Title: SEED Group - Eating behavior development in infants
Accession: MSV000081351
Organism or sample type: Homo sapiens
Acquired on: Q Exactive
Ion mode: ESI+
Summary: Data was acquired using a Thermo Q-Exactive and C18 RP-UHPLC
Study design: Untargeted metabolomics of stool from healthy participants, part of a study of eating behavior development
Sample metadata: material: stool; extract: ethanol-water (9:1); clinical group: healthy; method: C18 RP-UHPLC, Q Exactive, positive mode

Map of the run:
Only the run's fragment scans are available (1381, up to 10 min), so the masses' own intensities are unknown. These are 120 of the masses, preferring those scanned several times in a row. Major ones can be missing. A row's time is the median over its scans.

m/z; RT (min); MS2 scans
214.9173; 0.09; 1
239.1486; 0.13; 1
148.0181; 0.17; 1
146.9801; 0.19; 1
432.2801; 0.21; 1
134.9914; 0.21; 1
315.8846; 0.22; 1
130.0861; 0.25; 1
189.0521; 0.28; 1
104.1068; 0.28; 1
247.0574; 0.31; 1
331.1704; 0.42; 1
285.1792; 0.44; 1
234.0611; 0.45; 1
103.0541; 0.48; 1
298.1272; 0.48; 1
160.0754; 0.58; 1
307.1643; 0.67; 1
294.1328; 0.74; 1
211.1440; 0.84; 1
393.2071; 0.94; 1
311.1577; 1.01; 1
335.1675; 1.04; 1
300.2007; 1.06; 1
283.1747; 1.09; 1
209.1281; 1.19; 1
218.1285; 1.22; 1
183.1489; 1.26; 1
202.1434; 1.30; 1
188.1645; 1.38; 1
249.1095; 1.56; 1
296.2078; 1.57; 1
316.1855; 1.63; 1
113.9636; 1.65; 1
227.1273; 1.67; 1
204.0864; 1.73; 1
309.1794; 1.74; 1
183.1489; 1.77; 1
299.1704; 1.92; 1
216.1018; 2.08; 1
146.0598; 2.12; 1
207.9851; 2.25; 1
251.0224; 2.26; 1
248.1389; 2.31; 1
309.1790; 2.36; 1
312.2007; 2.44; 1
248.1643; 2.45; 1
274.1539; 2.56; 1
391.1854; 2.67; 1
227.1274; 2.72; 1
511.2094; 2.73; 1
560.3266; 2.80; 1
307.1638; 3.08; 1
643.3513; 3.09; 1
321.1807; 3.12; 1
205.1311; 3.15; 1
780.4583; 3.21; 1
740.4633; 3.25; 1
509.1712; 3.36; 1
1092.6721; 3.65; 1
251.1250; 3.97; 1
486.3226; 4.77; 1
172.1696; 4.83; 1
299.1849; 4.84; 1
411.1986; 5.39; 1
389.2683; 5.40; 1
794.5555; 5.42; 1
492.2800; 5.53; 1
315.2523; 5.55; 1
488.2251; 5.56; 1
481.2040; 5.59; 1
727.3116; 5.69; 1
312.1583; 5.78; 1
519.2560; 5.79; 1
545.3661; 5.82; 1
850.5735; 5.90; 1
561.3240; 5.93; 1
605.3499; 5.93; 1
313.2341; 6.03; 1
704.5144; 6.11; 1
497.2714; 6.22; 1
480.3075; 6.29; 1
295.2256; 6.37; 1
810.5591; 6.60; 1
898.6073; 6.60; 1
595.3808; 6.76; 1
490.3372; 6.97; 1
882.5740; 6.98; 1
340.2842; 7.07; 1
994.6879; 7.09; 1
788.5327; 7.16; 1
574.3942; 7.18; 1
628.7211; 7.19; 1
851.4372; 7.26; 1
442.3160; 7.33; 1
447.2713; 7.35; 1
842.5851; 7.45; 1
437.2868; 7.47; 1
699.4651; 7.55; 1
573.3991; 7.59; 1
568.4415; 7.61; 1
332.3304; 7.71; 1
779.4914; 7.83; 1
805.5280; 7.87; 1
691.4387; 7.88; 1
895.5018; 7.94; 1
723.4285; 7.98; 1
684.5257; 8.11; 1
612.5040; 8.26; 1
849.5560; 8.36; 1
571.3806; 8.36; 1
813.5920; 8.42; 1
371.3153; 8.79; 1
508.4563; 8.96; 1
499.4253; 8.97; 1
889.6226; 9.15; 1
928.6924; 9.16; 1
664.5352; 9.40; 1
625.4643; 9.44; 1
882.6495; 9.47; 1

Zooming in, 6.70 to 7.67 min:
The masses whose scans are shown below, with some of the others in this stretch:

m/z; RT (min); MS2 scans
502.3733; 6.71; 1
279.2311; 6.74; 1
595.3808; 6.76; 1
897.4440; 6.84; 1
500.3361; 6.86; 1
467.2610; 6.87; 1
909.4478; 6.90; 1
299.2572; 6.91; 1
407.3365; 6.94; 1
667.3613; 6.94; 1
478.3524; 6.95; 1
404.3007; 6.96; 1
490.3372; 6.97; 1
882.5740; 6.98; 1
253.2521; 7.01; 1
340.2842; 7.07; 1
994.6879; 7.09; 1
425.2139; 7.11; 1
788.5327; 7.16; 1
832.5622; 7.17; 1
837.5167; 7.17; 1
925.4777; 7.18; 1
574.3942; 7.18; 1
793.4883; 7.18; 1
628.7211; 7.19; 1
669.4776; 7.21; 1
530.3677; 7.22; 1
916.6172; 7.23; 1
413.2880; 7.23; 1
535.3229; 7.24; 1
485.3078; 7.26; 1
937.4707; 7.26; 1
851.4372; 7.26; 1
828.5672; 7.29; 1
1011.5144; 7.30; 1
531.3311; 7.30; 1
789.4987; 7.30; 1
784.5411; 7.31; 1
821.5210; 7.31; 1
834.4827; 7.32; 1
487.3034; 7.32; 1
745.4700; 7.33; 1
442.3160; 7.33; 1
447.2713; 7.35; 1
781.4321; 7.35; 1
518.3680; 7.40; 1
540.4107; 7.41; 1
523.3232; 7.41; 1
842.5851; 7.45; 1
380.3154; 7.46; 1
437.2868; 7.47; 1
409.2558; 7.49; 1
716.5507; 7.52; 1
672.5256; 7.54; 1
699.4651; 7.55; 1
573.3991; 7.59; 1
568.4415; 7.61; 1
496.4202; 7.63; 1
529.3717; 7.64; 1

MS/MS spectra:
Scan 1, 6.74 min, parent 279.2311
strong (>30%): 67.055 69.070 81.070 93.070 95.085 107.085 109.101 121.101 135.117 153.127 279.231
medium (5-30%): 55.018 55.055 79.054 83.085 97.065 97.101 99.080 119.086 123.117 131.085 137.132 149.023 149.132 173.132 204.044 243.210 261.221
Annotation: The ion is C18H31O2+. Estimated probability 1.00.
Peaks: 55.018 C3H3O+; 55.055 C4H7+; 67.055 C5H7+; 69.070 C5H9+; 79.054 C6H7+; 81.070 C6H9+; 83.085 C6H11+; 93.070 C7H9+; 95.085 C7H11+; 97.065 C6H9O+; 97.101 C7H13+; 99.080 C6H11O+; 107.085 C8H11+; 109.101 C8H13+; 119.086 C9H11+; 121.101 C9H13+; 123.117 C9H15+; 131.085 C10H11+; 135.117 C10H15+; 137.132 C10H17+; 149.132 C11H17+; 153.127 C10H17O+; 243.210 C18H27+ (loss of 2 H2O); 261.221 C18H29O+ (loss of H2O); 279.231 C18H31O2+ (precursor)

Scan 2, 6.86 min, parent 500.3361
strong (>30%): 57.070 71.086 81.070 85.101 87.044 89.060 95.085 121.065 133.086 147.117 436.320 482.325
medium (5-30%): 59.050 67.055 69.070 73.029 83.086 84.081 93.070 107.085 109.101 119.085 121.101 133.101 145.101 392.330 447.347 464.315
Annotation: Ion formula probably C30H46NO5+. Estimated probability 0.88.
Peaks: 57.070 C4H9+; 59.050 C3H7O+; 67.055 C5H7+; 69.070 C5H9+; 71.086 C5H11+; 73.029 C3H5O2+; 81.070 C6H9+; 83.086 C6H11+; 84.081 C5H10N+; 85.101 C6H13+; 87.044 C4H7O2+; 93.070 C7H9+; 95.085 C7H11+; 107.085 C8H11+; 109.101 C8H13+; 119.085 C9H11+; 121.065 C8H9O+; 121.101 C9H13+; 145.101 C11H13+; 147.117 C11H15+; 392.330 C28H42N+; 436.320 C29H42NO2+ (loss of CH2O2 + H2O); 464.315 C30H42NO3+ (loss of 2 H2O); 482.325 C30H44NO4+ (loss of H2O)

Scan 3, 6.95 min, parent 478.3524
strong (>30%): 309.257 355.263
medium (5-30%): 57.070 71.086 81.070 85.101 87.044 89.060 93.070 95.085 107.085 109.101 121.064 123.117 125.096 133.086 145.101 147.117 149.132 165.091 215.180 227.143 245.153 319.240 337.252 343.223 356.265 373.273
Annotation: The ion is C28H48NO5+.

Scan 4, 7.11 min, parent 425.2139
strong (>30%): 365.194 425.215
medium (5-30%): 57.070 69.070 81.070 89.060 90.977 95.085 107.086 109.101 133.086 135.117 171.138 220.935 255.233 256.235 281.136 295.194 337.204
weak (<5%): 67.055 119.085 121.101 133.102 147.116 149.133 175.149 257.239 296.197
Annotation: Ion formula probably C20H34NaO8+. Estimated probability 0.59.
Peaks: 57.070 C4H9+; 67.055 C5H7+; 69.070 C5H9+; 81.070 C6H9+; 89.060 C4H9O2+; 95.085 C7H11+; 107.086 C8H11+; 109.101 C8H13+; 119.085 C9H11+; 121.101 C9H13+; 135.117 C10H15+; 147.116 C11H15+; 149.133 C11H17+; 171.138 C10H19O2+; 175.149 C13H19+; 255.233 C16H31O2+; 281.136 C13H22NaO5+; 365.194 C18H30NaO6+ (loss of C2H4O2); 425.215 C20H34NaO8+ (precursor)

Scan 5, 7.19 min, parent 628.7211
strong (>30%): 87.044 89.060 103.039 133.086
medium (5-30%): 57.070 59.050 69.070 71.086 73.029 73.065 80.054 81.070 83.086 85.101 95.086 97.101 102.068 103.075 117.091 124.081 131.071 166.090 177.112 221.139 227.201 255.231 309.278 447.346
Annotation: Low-mass fragments fit 131.071 C6H11O3+, 117.091 C6H13O2+, 103.075 C5H11O2+, 103.039 C4H7O3+, 97.101 C7H13+, 95.086 C7H11+, 89.060 C4H9O2+, 87.044 C4H7O2+, 85.101 C6H13+, 83.086 C6H11+, 81.070 C6H9+, 73.065 C4H9O+, 73.029 C3H5O2+, 71.086 C5H11+, 69.070 C5H9+, 59.050 C3H7O+, 57.070 C4H9+.

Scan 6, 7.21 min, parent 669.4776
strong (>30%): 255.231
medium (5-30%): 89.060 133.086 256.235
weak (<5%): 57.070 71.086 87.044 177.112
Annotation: Ion formula probably C34H69O12+. This ion alone may not settle the call. Estimated probability 0.61.
Peaks: 89.060 C4H9O2+; 255.231 C16H31O2+

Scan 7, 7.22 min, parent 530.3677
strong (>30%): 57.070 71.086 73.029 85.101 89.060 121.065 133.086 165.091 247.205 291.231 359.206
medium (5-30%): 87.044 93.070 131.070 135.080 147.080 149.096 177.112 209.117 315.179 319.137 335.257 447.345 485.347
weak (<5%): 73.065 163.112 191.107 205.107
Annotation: [M+NH4]+ of C28H48O8; a weak lead is CCCCCCCCc1ccc(OCCOCCOCCOCCOCCOCCOCC=O)cc1 or something close to it. Estimated probability 0.51.
Peaks: 57.070 C4H9+; 71.086 C5H11+; 73.029 C3H5O2+; 73.065 C4H9O+; 85.101 C6H13+; 87.044 C4H7O2+; 93.070 C7H9+; 121.065 C8H9O+; 131.070 C6H11O3+; 135.080 C9H11O+; 147.080 C10H11O+; 149.096 C10H13O+; 163.112 C11H15O+; 165.091 C10H13O2+; 191.107 C12H15O2+; 205.107 C9H17O5+; 209.117 C12H17O3+; 247.205 C17H27O+; 291.231 C19H31O2+; 315.179 C16H27O6+; 335.257 C21H35O3+; 359.206 C18H31O7+; 485.347 C27H49O7+ (loss of CH3NO)

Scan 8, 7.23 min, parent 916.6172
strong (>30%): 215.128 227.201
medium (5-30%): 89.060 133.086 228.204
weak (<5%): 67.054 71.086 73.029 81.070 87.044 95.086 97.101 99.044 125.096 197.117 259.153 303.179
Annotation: Ion C45H90NO17+, likely [M+NH4]+ of C45H86O17; structure open. Estimated probability 0.77.
Peaks: 87.044 C4H7O2+; 89.060 C4H9O2+; 215.128 C11H19O4+; 227.201 C14H27O2+; 259.153 C13H23O5+
Ranked candidates for C45H86O17 [M+NH4]+: CCCCCCCCCCCC(=O)OCCOCCOCCOCCOCCOCCOCCOCCOCCOCCOCCOCCOC(=O)CCCCCCCC(=O)O (in silico): 0.15; other: 0.85

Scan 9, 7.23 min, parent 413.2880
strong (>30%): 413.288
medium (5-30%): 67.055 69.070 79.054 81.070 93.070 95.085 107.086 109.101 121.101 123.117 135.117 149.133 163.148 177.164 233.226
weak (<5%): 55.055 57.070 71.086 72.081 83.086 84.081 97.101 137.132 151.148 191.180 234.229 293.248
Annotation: Ion formula probably C23H41O6+. Estimated probability 0.64.
Peaks: 55.055 C4H7+; 57.070 C4H9+; 67.055 C5H7+; 69.070 C5H9+; 71.086 C5H11+; 79.054 C6H7+; 81.070 C6H9+; 83.086 C6H11+; 93.070 C7H9+; 95.085 C7H11+; 97.101 C7H13+; 107.086 C8H11+; 109.101 C8H13+; 121.101 C9H13+; 123.117 C9H15+; 135.117 C10H15+; 137.132 C10H17+; 149.133 C11H17+; 151.148 C11H19+; 163.148 C12H19+; 177.164 C13H21+; 191.180 C14H23+; 233.226 C17H29+; 293.248 C19H33O2+; 413.288 C23H41O6+ (precursor)
Ranked candidates for C23H40O6 [M+H]+: 2,4-diacetyloxyheptadec-16-enyl acetate, C=CCCCCCCCCCCCC(CC(COC(C)=O)OC(C)=O)OC(C)=O: 0.22; other: 0.78

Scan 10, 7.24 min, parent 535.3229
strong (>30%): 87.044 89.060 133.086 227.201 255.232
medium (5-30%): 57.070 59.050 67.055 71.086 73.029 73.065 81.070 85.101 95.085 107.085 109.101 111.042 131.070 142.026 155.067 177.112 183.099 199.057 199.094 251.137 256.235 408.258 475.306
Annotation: Elutes with scan 7, and together they fit one molecule, C28H48O8, as [M+NH4]+ there and [M+Na]+ here. The ion is then C28H48NaO8+.
Peaks: 57.070 C4H9+; 59.050 C3H7O+; 67.055 C5H7+; 71.086 C5H11+; 73.029 C3H5O2+; 73.065 C4H9O+; 81.070 C6H9+; 85.101 C6H13+; 87.044 C4H7O2+; 95.085 C7H11+; 107.085 C8H11+; 109.101 C8H13+; 111.042 C4H8NaO2+; 131.070 C6H11O3+; 142.026 C6H6O4+•; 155.067 C6H12NaO3+; 183.099 C8H16NaO3+; 199.057 C7H12NaO5+; 199.094 C8H16NaO4+; 227.201 C14H27O2+; 255.232 C16H31O2+; 475.306 C28H43O6+

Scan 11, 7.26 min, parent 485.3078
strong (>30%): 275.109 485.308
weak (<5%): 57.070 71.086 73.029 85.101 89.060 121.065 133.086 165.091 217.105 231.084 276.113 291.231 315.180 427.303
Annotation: Ion C24H46NaO8+, likely [M+Na]+ of C24H46O8; structure open. Estimated probability 0.88. Likely class: Carboxylic acids and derivatives.
Peaks: 71.086 C5H11+; 73.029 C3H5O2+; 89.060 C4H9O2+; 121.065 C8H9O+; 165.091 C10H13O2+; 275.109 C10H20NaO7+; 315.180 C16H27O6+; 427.303 C22H44NaO6+ (loss of C2H2O2); 485.308 C24H46NaO8+ (precursor)
Ranked candidates for C24H46O8 [M+Na]+: CCCCCCCCCCCCCC(=O)OCCOCCOCCOCCOCC(=O)O (in silico): 0.21; other: 0.79

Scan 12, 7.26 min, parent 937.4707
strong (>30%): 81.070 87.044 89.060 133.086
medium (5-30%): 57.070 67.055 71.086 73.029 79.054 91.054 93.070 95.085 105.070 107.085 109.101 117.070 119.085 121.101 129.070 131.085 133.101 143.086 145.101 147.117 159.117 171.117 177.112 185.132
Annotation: Low-mass fragments fit 171.117 C13H15+, 159.117 C12H15+, 147.117 C11H15+, 145.101 C11H13+, 143.086 C11H11+, 131.085 C10H11+, 129.070 C10H9+, 121.101 C9H13+, 119.085 C9H11+, 117.070 C9H9+, 109.101 C8H13+, 107.085 C8H11+, 105.070 C8H9+, 95.085 C7H11+, 93.070 C7H9+, 91.054 C7H7+, 89.060 C4H9O2+, 87.044 C4H7O2+, 81.070 C6H9+, 79.054 C6H7+, 73.029 C3H5O2+, 71.086 C5H11+, 67.055 C5H7+, 57.070 C4H9+.

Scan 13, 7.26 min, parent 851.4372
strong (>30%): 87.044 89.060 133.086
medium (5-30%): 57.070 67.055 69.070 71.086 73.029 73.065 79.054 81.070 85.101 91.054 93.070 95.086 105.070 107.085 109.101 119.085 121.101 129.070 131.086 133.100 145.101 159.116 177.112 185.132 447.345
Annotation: Low-mass fragments fit 159.116 C12H15+, 145.101 C11H13+, 131.086 C10H11+, 129.070 C10H9+, 121.101 C9H13+, 119.085 C9H11+, 109.101 C8H13+, 107.085 C8H11+, 105.070 C8H9+, 95.086 C7H11+, 93.070 C7H9+, 91.054 C7H7+, 89.060 C4H9O2+, 87.044 C4H7O2+, 85.101 C6H13+, 81.070 C6H9+, 79.054 C6H7+, 73.065 C4H9O+, 73.029 C3H5O2+, 71.086 C5H11+, 69.070 C5H9+, 67.055 C5H7+, 57.070 C4H9+.

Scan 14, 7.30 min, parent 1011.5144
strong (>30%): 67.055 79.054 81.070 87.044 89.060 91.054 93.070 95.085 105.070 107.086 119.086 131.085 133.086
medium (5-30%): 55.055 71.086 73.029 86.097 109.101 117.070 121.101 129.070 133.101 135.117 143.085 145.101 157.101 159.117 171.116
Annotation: Low-mass fragments fit 171.116 C13H15+, 159.117 C12H15+, 157.101 C12H13+, 145.101 C11H13+, 143.085 C11H11+, 135.117 C10H15+, 131.085 C10H11+, 129.070 C10H9+, 121.101 C9H13+, 119.086 C9H11+, 117.070 C9H9+, 109.101 C8H13+, 107.086 C8H11+, 105.070 C8H9+, 95.085 C7H11+, 93.070 C7H9+, 91.054 C7H7+, 89.060 C4H9O2+, 87.044 C4H7O2+, 86.097 C5H12N+, 81.070 C6H9+, 79.054 C6H7+, 73.029 C3H5O2+, 71.086 C5H11+, 67.055 C5H7+, 55.055 C4H7+.

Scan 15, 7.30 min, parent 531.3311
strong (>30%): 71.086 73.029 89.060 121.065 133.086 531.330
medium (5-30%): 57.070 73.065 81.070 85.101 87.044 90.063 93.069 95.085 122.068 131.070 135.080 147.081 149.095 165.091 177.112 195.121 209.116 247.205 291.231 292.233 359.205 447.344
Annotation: Tentative formulas, best first: C31H47O7+ 0.86. Top candidate: [M+H]+ of C31H46O7. Assuming C31H47O7+: fragments: 359.205 C18H31O7+, 291.231 C19H31O2+, 247.205 C17H27O+, 165.091 C10H13O2+, 149.095 C10H13O+, 147.081 C10H11O+, 135.080 C9H11O+, 131.070 C6H11O3+, 121.065 C8H9O+, 95.085 C7H11+, 93.069 C7H9+, 87.044 C4H7O2+, 85.101 C6H13+, 81.070 C6H9+, 73.065 C4H9O+, 73.029 C3H5O2+, 71.086 C5H11+, 57.070 C4H9+.

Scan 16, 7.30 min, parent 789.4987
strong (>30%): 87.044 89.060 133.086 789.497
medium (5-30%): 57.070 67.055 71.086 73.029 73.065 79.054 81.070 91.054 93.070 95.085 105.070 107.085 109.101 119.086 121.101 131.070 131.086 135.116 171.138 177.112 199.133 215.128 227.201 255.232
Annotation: Ion C39H74NaO14+, likely [M+Na]+ of C39H74O14; structure open. This ion alone may not settle the call. Estimated probability 0.80.
Peaks: 57.070 C4H9+; 67.055 C5H7+; 71.086 C5H11+; 73.029 C3H5O2+; 73.065 C4H9O+; 79.054 C6H7+; 81.070 C6H9+; 87.044 C4H7O2+; 89.060 C4H9O2+; 91.054 C7H7+; 93.070 C7H9+; 95.085 C7H11+; 105.070 C8H9+; 107.085 C8H11+; 109.101 C8H13+; 119.086 C9H11+; 121.101 C9H13+; 131.070 C6H11O3+; 131.086 C10H11+; 135.116 C10H15+; 171.138 C10H19O2+; 177.112 C8H17O4+; 199.133 C11H19O3+; 215.128 C11H19O4+; 227.201 C14H27O2+; 255.232 C16H31O2+; 789.497 C39H74NaO14+ (precursor)

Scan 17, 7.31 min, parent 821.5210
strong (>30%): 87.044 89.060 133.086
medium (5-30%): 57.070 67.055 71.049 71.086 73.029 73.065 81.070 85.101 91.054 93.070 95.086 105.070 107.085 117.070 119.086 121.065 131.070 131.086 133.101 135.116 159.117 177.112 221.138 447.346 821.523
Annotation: [M+Na]+ of C40H78O15; a weak lead is CCCCCCCC(=O)OCCOCCOCCOCCOCCOCCOCCOCCOCCOCCOCCOCCOC(=O)CCCCCCC or something close to it. This ion alone may not settle the call. Estimated probability 0.51.
Peaks: 57.070 C4H9+; 67.055 C5H7+; 71.049 C4H7O+; 71.086 C5H11+; 73.029 C3H5O2+; 73.065 C4H9O+; 81.070 C6H9+; 85.101 C6H13+; 87.044 C4H7O2+; 89.060 C4H9O2+; 91.054 C7H7+; 93.070 C7H9+; 95.086 C7H11+; 105.070 C8H9+; 107.085 C8H11+; 117.070 C9H9+; 119.086 C9H11+; 121.065 C8H9O+; 131.070 C6H11O3+; 131.086 C10H11+; 135.116 C10H15+; 159.117 C12H15+; 177.112 C8H17O4+; 221.138 C10H21O5+; 821.523 C40H78NaO15+ (precursor)

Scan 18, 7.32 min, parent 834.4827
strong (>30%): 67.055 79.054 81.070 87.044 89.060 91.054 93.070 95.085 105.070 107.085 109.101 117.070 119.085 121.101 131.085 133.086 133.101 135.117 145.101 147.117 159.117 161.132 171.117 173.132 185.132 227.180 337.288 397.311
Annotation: Low-mass fragments fit 173.132 C13H17+, 171.117 C13H15+, 161.132 C12H17+, 159.117 C12H15+, 147.117 C11H15+, 145.101 C11H13+, 135.117 C10H15+, 131.085 C10H11+, 121.101 C9H13+, 119.085 C9H11+, 117.070 C9H9+, 109.101 C8H13+, 107.085 C8H11+, 105.070 C8H9+, 95.085 C7H11+, 93.070 C7H9+, 91.054 C7H7+, 89.060 C4H9O2+, 87.044 C4H7O2+, 81.070 C6H9+, 79.054 C6H7+, 67.055 C5H7+.

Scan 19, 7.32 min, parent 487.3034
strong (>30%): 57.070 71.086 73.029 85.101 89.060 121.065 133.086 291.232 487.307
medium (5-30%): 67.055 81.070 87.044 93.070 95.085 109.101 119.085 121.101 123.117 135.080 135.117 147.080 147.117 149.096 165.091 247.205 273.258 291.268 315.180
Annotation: Tentative formulas, best first: C29H43O6+ 0.48. Low-mass fragments fit 149.096 C10H13O+, 147.117 C11H15+, 135.117 C10H15+, 135.080 C9H11O+, 123.117 C9H15+, 121.101 C9H13+, 121.065 C8H9O+, 119.085 C9H11+, 109.101 C8H13+, 95.085 C7H11+, 93.070 C7H9+, 89.060 C4H9O2+, 87.044 C4H7O2+, 85.101 C6H13+, 81.070 C6H9+, 73.029 C3H5O2+, 71.086 C5H11+, 67.055 C5H7+, 57.070 C4H9+.

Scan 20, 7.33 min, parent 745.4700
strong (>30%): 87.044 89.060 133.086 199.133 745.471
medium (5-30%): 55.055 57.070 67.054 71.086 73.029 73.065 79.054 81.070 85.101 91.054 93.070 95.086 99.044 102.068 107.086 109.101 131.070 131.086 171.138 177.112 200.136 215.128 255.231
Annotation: Ion formula probably C37H70NaO13+. This ion alone may not settle the call. Estimated probability 0.73.
Peaks: 55.055 C4H7+; 57.070 C4H9+; 67.054 C5H7+; 71.086 C5H11+; 73.029 C3H5O2+; 73.065 C4H9O+; 79.054 C6H7+; 81.070 C6H9+; 85.101 C6H13+; 87.044 C4H7O2+; 89.060 C4H9O2+; 91.054 C7H7+; 93.070 C7H9+; 95.086 C7H11+; 99.044 C5H7O2+; 107.086 C8H11+; 109.101 C8H13+; 131.070 C6H11O3+; 131.086 C10H11+; 171.138 C10H19O2+; 177.112 C8H17O4+; 199.133 C11H19O3+; 215.128 C11H19O4+; 255.231 C16H31O2+; 745.471 C37H70NaO13+ (precursor)

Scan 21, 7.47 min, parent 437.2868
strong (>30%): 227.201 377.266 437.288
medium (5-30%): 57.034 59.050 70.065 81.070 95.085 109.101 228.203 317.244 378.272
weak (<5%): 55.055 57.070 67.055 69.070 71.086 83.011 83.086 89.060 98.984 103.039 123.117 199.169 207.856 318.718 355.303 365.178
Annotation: Mass differences fit C2H4O2 to 377.266. Low-mass fragments fit 109.101 C8H13+, 95.085 C7H11+, 81.070 C6H9+, 70.065 C4H8N+, 59.050 C3H7O+, 57.034 C3H5O+.

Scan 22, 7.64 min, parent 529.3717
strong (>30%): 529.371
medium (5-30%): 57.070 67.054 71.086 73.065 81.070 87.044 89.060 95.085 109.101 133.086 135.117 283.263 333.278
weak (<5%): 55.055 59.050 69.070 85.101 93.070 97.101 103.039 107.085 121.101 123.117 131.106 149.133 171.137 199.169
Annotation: Tentative formulas, best first: C29H53O8+ 0.71. Top candidate: [M+H]+ of C29H52O8. Assuming C29H53O8+: assigned product ions: 333.278 C22H37O2+, 283.263 C18H35O2+, 199.169 C12H23O2+, 171.137 C10H19O2+, 149.133 C11H17+, 135.117 C10H15+, 131.106 C7H15O2+, 123.117 C9H15+, 121.101 C9H13+, 109.101 C8H13+, 107.085 C8H11+, 103.039 C4H7O3+, 97.101 C7H13+, 95.085 C7H11+, 93.070 C7H9+, 87.044 C4H7O2+, 85.101 C6H13+, 81.070 C6H9+, 73.065 C4H9O+, 71.086 C5H11+, 69.070 C5H9+, 67.054 C5H7+, 59.050 C3H7O+, 57.070 C4H9+, 55.055 C4H7+.

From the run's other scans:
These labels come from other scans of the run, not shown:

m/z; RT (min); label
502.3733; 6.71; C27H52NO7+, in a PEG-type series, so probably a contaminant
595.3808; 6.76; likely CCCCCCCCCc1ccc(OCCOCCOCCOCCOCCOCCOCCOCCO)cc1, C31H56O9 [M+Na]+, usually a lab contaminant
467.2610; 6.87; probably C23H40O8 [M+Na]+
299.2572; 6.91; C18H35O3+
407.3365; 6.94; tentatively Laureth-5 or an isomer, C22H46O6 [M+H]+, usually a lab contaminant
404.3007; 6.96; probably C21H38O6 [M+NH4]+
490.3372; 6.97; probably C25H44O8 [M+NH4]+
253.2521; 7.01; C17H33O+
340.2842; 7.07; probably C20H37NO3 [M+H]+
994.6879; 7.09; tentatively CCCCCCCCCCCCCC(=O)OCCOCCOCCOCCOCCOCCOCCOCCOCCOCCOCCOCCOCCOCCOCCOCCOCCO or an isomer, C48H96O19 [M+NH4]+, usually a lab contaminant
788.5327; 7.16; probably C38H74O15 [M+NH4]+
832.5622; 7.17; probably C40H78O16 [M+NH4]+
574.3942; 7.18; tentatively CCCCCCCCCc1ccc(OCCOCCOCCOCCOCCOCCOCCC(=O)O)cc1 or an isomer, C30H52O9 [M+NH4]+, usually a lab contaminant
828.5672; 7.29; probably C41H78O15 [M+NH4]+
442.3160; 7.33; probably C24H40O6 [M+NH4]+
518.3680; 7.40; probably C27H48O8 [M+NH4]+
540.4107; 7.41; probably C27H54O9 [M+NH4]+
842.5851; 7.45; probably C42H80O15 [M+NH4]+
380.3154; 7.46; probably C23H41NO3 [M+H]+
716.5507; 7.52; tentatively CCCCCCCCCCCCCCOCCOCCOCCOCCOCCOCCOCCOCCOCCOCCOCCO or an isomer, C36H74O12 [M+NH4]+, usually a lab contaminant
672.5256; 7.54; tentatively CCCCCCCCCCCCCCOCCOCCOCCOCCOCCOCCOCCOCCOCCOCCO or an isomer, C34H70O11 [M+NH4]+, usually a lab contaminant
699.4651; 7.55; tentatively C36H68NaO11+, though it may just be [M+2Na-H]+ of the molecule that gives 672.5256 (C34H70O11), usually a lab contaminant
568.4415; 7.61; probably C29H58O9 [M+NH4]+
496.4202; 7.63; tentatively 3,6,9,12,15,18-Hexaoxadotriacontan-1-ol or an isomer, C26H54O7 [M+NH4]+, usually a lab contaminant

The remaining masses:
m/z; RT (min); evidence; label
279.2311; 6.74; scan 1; C18H31O2+
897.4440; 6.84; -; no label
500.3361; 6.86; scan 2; tentatively C30H46NO5+
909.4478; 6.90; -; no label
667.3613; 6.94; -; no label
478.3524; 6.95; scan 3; probably C28H48NO5+
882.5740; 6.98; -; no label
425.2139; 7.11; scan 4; tentatively C20H34NaO8+
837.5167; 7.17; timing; probably [M+Na]+ of the molecule that gives 832.5622 (C40H78O16)
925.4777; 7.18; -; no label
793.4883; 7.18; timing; probably [M+Na]+ of the molecule that gives 788.5327 (C38H74O15)
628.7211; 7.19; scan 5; no label
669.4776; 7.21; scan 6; tentatively C34H69O12+
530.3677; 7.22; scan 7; tentatively CCCCCCCCc1ccc(OCCOCCOCCOCCOCCOCCOCC=O)cc1 or an isomer, C28H48O8 [M+NH4]+, usually a lab contaminant
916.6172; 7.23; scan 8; probably C45H86O17 [M+NH4]+
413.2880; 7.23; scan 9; tentatively C23H41O6+
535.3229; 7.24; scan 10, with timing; probably [M+Na]+ of the molecule that gives 530.3677 (tentatively CCCCCCCCc1ccc(OCCOCCOCCOCCOCCOCCOCC=O)cc1 or an isomer), usually a lab contaminant
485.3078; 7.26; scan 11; probably C24H46O8 [M+Na]+
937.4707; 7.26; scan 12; no label
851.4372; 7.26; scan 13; no label
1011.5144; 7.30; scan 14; no label
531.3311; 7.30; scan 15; no label
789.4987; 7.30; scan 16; probably C39H74O14 [M+Na]+
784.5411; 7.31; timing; probably [M+NH4]+ of the molecule that gives 789.4987 (C39H74O14)
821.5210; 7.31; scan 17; tentatively CCCCCCCC(=O)OCCOCCOCCOCCOCCOCCOCCOCCOCCOCCOCCOCCOC(=O)CCCCCCC or an isomer, C40H78O15 [M+Na]+, usually a lab contaminant
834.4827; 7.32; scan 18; no label
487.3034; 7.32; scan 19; no label
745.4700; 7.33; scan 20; tentatively C37H70NaO13+
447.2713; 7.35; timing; probably [M+Na]+ of the molecule that gives 442.3160 (C24H40O6)
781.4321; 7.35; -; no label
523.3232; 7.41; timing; probably [M+Na]+ of the molecule that gives 518.3680 (C27H48O8)
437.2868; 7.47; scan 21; no label
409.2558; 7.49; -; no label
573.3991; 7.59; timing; probably [M+Na]+ of the molecule that gives 568.4415 (C29H58O9)
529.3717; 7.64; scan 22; no label

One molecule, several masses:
- At 7.16 min, 2 masses probably come from one molecule, C38H74O15: 788.5327 [M+NH4]+ and 793.4883 [M+Na]+.
- At 7.17 min, 2 masses probably come from one molecule, C40H78O16: 832.5622 [M+NH4]+ and 837.5167 [M+Na]+.
- At 7.22 min, 2 masses probably come from one molecule, tentatively CCCCCCCCc1ccc(OCCOCCOCCOCCOCCOCCOCC=O)cc1 or an isomer (C28H48O8), usually a lab contaminant: 530.3677 [M+NH4]+ and 535.3229 [M+Na]+.
- At 7.30 min, 2 masses probably come from one molecule, C39H74O14: 789.4987 [M+Na]+ and 784.5411 [M+NH4]+.
- At 7.33 min, 2 masses probably come from one molecule, C24H40O6: 442.3160 [M+NH4]+ and 447.2713 [M+Na]+.
- At 7.40 min, 2 masses probably come from one molecule, C27H48O8: 518.3680 [M+NH4]+ and 523.3232 [M+Na]+.
- At 7.61 min, 2 masses probably come from one molecule, C29H58O9: 568.4415 [M+NH4]+ and 573.3991 [M+Na]+.